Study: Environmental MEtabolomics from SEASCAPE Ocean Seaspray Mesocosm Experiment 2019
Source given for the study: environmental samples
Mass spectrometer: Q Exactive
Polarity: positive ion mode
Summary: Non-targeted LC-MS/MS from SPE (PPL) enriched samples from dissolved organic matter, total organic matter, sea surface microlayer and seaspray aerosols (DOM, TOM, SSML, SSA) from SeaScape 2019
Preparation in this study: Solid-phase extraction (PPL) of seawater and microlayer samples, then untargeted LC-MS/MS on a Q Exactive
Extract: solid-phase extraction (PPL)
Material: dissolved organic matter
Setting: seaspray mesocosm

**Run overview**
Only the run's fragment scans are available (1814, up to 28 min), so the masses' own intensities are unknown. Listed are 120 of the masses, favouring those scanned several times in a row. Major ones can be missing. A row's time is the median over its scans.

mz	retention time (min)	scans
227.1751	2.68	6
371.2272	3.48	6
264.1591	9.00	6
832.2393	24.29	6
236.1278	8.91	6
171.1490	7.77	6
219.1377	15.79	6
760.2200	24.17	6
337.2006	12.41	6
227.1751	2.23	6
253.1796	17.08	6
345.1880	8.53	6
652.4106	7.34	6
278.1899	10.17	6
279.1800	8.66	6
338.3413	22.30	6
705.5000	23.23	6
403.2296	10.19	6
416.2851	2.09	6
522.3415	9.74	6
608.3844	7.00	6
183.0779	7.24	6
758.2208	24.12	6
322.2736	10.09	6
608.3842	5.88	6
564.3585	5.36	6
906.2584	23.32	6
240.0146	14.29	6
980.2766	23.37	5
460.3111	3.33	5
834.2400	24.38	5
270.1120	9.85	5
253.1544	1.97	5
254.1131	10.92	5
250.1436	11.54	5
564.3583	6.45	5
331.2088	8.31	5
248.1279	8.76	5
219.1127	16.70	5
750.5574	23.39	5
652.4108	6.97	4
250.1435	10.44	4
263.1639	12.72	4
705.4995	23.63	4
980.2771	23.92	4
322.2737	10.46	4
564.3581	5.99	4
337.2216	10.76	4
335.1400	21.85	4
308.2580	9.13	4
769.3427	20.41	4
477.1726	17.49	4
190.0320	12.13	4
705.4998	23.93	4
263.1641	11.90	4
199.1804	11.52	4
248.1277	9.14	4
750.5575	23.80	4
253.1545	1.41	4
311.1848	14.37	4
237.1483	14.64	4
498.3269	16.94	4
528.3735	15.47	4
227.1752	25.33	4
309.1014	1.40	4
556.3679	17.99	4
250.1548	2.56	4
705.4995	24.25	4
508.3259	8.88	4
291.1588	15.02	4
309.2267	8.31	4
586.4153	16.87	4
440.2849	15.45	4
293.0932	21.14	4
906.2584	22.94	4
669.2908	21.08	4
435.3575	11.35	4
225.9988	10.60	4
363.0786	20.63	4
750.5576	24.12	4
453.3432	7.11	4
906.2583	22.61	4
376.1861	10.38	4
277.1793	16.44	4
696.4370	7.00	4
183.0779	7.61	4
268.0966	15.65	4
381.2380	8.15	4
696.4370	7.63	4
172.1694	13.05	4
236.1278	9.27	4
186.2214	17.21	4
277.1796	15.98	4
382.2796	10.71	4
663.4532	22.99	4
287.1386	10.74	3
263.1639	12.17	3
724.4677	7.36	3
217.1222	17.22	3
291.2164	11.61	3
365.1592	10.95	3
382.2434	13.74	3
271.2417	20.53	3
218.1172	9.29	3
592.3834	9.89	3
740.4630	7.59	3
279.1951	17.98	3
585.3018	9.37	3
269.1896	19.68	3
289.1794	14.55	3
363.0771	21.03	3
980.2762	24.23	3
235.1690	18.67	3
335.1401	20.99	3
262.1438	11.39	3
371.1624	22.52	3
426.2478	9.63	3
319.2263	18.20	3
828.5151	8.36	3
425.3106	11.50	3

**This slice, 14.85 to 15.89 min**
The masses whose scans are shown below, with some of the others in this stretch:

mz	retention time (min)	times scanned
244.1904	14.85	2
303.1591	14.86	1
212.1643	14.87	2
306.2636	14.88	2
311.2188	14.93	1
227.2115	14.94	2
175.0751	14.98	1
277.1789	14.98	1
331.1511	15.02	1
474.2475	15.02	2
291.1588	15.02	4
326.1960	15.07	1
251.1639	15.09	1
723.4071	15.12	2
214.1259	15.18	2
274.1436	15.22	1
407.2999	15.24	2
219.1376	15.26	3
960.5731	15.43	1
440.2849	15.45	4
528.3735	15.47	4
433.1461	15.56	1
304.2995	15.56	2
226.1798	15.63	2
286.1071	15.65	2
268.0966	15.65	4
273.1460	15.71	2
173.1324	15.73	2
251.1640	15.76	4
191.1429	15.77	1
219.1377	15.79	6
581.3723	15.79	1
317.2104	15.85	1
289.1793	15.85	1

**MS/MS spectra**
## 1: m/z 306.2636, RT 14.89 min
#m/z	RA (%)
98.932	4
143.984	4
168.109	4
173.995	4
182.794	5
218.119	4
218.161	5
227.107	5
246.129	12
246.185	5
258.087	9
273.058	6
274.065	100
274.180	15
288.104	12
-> Ion formula probably C16H36NO4+. This scan alone may not settle the call.

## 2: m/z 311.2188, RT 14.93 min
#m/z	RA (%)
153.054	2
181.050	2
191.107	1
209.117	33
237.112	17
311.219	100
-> Ion formula probably C16H32NaO4+. Another ion of the same compound would help confirm this.

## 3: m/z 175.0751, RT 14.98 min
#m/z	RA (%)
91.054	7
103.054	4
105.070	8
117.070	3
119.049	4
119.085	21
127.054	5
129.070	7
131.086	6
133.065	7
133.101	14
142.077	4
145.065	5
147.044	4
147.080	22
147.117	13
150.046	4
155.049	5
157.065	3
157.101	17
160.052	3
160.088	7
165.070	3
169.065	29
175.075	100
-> Mass differences fit CO to 147.080, C2H2O to 133.065, CO2 to 131.086, CH2O2 to 129.070. Composition C11H11O2+; not identified further. (p = 1.00)

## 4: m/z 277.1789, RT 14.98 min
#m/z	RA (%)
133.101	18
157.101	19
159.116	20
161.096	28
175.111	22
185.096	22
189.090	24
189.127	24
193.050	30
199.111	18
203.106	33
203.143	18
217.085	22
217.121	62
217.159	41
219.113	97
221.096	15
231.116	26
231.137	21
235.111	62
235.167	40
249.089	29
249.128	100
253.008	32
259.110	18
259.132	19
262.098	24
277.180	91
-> Mass differences fit C2H6O to 231.137, C2H4O2 to 217.159. By mass alone: 159.116 C12H15+, 157.101 C12H13+, 133.101 C10H13+. No confident formula. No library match.

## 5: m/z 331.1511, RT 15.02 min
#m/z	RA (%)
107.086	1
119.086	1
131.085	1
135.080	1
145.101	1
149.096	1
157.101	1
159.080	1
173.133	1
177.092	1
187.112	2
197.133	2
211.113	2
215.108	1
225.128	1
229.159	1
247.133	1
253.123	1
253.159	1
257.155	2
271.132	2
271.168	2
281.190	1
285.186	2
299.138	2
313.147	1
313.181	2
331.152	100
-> Ion formula probably C17H24NaO5+. (p = 0.77).
Ranked candidates for C17H24O5 [M+Na]+: CC(=O)OC1C2OC3C=C(C)CCC3(C)C(C)(C1O)C21CO1 (0.04); CC(=O)OC1C=CC2(O)C(C)CCC3C(C)C(=O)OC3C12C (0.03); Trichodermarin C, CC(=O)OC1C(O)C2OC3C=C(C)CCC3(C)C1(C)C21CO1 (0.03); other (0.90)

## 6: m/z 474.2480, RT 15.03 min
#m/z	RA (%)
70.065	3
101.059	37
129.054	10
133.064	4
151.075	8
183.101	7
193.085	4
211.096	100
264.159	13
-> Formula only (level 4): ion C26H36NO7+; adduct uncertain.

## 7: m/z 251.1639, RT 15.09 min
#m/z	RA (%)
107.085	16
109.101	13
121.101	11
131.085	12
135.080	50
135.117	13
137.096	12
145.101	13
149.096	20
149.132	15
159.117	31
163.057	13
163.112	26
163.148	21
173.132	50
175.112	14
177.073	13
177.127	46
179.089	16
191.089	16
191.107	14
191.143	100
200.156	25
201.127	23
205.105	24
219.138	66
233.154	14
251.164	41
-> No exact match. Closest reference: Methyl jasmonate, CCC=CCC1C(=O)CCC1CC(=O)OC ([M+H]+ 225.1485), shifted by +26.0157 (+C2H2). Formula C15H22O3, [M+H]+. The link is tentative.

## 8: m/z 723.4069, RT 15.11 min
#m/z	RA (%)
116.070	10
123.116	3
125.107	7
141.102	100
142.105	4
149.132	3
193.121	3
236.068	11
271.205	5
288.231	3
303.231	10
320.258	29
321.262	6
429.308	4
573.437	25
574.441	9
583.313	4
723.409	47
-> By mass alone: 141.102 C7H13N2O+, 125.107 C7H13N2+, 116.070 C5H10NO2+. No confident formula. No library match.

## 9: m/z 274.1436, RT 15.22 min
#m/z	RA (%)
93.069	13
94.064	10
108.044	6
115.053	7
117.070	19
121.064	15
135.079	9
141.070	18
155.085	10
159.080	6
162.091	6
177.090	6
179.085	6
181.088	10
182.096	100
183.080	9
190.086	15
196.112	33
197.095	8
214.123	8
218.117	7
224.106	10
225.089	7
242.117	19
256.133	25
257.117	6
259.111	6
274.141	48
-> Assigned product ions: 256.133 C16H18NO2+, 196.112 C14H14N+, 182.096 C13H12N+. Composition C16H20NO3+; not identified further. (p = 0.98).
Ranked candidates for C16H19NO3 [M+H]+: COC1C=CC2=CCN3CCC4=C(C=C(O)OC4)C23C1 (0.38); other (0.62)

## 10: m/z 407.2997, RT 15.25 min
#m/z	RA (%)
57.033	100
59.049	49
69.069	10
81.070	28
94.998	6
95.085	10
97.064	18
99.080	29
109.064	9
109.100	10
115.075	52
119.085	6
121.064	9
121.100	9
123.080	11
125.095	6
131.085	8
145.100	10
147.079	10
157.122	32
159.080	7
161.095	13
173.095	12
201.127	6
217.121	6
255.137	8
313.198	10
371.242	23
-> Ion formula probably C21H43O7+. (p = 0.90).
Ranked candidates: PPG (7), CC(O)COC(C)COC(C)COC(C)COC(C)COC(C)COC(C)CO as [M+H-H2O]+ (0.21); C=CCOCC(C)OCC(C)OCC(C)OCC(C)OCC(C)OCC(C)O as [M+H]+ (0.11); C=C(C)OCC(C)OCC(C)OCC(C)OCC(C)OCC(C)OCC(C)O as [M+H]+ (in silico) (0.03); other (0.65)

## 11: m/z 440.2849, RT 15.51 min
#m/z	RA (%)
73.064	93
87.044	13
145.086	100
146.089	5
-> Fragments: 145.086 C7H13O3+, 73.064 C4H9O+. Ion C20H42NO9+, likely [M+NH4]+ of C20H38O9; structure open. (p = 0.79)

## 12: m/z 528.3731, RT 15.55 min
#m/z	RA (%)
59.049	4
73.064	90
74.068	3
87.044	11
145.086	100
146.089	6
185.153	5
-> Fragment formulas: 185.153 C11H21O2+, 145.086 C7H13O3+, 87.044 C4H7O2+, 73.064 C4H9O+. Ion C25H54NO10+, likely [M+NH4]+ of C25H50O10; structure open. (p = 0.84)

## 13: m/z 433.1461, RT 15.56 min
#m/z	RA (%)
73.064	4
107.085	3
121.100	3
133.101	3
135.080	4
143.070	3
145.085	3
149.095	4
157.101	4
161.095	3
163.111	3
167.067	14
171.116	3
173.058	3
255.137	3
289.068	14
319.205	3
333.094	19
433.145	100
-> Ion formula probably C20H26NaO9+. (p = 0.66)

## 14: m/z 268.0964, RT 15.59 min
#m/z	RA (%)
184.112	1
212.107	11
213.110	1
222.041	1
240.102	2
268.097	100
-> Mass differences fit CO to 240.102. Composition C16H14NO3+; not identified further. (p = 1.00)

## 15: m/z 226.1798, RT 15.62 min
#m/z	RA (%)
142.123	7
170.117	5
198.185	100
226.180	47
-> Mass differences fit CO to 198.185. Assigned ions: 198.185 C12H24NO+, 170.117 C9H16NO2+, 142.123 C8H16NO+. Tentatively 5-(dibutylamino)-5-oxopentanoic acid, CCCCN(CCCC)C(=O)CCCC(=O)O or a related isomer (C13H25NO3, [M+H-H2O]+). (p = 0.52).
Ranked candidates for C13H25NO3 [M+H-H2O]+: 5-(dibutylamino)-5-oxopentanoic acid, CCCCN(CCCC)C(=O)CCCC(=O)O (0.33); 5-[bis(2-methylpropyl)amino]-5-oxopentanoic acid, CC(C)CN(CC(C)C)C(=O)CCCC(=O)O (0.06); other (0.61)

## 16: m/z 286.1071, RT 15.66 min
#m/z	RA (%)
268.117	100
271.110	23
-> Composition C16H16NO4+; not identified further. This scan alone may not settle the call.

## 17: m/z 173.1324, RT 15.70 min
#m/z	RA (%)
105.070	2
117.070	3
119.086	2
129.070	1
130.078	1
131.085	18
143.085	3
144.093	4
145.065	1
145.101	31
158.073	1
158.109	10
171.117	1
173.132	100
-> Fragments: 145.101 C11H13+, 131.085 C10H11+. Composition C13H17+; not identified further. (p = 1.00)

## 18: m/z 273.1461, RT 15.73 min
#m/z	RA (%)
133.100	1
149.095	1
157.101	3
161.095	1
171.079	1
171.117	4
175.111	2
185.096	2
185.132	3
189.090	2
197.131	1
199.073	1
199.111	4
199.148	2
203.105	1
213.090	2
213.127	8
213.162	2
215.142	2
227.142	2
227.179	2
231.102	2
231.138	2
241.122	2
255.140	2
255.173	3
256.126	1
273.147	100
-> Mass differences fit CH2O2 to 227.142. Assigned product ions: 213.127 C15H17O+, 171.117 C13H15+. Ion C15H22NaO3+, likely [M+Na]+ of C15H22O3; structure open. (p = 0.77)

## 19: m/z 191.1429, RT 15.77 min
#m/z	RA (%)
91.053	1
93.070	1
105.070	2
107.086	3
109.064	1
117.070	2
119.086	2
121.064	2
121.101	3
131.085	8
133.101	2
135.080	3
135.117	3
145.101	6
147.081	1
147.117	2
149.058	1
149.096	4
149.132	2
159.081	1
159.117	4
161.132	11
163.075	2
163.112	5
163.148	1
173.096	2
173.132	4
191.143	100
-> Peaks explained: 161.132 C12H17+, 145.101 C11H13+, 131.085 C10H11+. Composition C13H19O+; not identified further. (p = 1.00)

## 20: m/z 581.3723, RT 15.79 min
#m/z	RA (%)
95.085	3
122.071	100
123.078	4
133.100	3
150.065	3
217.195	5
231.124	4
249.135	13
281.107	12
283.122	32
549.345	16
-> Mass differences fit CH4O to 549.345. By mass alone: 122.071 C6H8N3+. Candidate ion formulas, none certain: C30H53N4O5S+, score 0.11. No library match.

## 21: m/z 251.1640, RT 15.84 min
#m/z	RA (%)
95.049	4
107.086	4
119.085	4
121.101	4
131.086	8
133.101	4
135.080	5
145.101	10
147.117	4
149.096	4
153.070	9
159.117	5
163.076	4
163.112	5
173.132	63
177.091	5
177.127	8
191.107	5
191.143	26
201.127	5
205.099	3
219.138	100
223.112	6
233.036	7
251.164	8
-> Fragments: 219.138 C14H19O2+, 173.132 C13H17+. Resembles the [M+H]+ spectrum of Methyl jasmonate (CCC=CCC1C(=O)CCC1CC(=O)OC, m/z 225.1485); the precursor differs by +C2H2. Formula C15H22O3, [M+H]+. Treat the relationship as a lead only.

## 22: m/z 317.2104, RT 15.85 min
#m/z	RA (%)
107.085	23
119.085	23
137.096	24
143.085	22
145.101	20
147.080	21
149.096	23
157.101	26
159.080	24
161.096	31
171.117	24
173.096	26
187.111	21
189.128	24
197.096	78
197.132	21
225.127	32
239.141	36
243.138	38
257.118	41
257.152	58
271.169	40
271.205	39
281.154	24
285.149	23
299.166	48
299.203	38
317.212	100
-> Mass differences fit CH2O2 to 271.205, C2H6O to 271.169. Fragment formulas: 271.205 C19H27O+, 271.169 C18H23O2+, 257.152 C17H21O2+, 243.138 C16H19O2+. Composition C20H29O3+; not identified further. (p = 0.95)

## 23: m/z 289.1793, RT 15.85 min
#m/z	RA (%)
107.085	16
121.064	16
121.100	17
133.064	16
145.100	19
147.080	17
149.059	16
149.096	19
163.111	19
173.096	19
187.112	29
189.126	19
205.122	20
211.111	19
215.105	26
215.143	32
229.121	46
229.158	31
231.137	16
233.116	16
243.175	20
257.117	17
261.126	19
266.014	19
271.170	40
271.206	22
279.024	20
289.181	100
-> Mass differences fit CH2O2 to 243.175, C4H8 to 233.116, C2H4O2 to 229.158. Ion C18H25O3+, likely [M+H]+ of C18H24O3; structure open. (p = 0.84).
Ranked candidates: CCC=CCC1=C(C=C=CCCCCC(=O)O)CCC1=O as [M+H]+ (0.06); CCC=CCC1=C(C=CC(O)CCCCC(=O)O)CCC1=O as [M+H-H2O]+ (0.04); other (0.90)

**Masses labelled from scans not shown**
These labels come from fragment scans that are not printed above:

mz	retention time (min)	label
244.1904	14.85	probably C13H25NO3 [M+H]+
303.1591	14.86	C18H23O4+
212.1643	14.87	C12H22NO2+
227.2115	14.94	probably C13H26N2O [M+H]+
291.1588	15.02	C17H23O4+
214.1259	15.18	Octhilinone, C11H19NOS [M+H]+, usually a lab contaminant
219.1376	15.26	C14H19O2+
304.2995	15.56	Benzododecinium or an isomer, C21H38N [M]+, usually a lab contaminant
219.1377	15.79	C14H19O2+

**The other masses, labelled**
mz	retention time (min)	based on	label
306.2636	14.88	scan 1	tentatively C16H36NO4+
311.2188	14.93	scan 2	tentatively C16H32NaO4+
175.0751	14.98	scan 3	C11H11O2+
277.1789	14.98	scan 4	unknown
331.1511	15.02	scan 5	tentatively C17H24NaO5+
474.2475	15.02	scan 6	C26H36NO7+
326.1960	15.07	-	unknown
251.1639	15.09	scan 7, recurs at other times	probably C15H22O3 [M+H]+ (perhaps background, or a peak's tail)
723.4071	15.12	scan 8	unknown
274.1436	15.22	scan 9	C16H20NO3+
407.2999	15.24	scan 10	tentatively C21H43O7+
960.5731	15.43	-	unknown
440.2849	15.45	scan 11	probably C20H38O9 [M+NH4]+
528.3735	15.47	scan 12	probably C25H50O10 [M+NH4]+
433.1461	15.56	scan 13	tentatively C20H26NaO9+
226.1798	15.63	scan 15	tentatively 5-(dibutylamino)-5-oxopentanoic acid or an isomer, C13H25NO3 [M+H-H2O]+
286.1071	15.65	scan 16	probably C16H16NO4+
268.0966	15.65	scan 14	C16H14NO3+
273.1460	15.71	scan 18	probably C15H22O3 [M+Na]+
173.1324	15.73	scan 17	C13H17+
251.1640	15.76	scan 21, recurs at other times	probably C15H22O3 [M+H]+ (perhaps background, or a peak's tail)
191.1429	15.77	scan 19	C13H19O+
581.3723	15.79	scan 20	unknown
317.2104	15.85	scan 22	C20H29O3+
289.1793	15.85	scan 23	probably C18H24O3 [M+H]+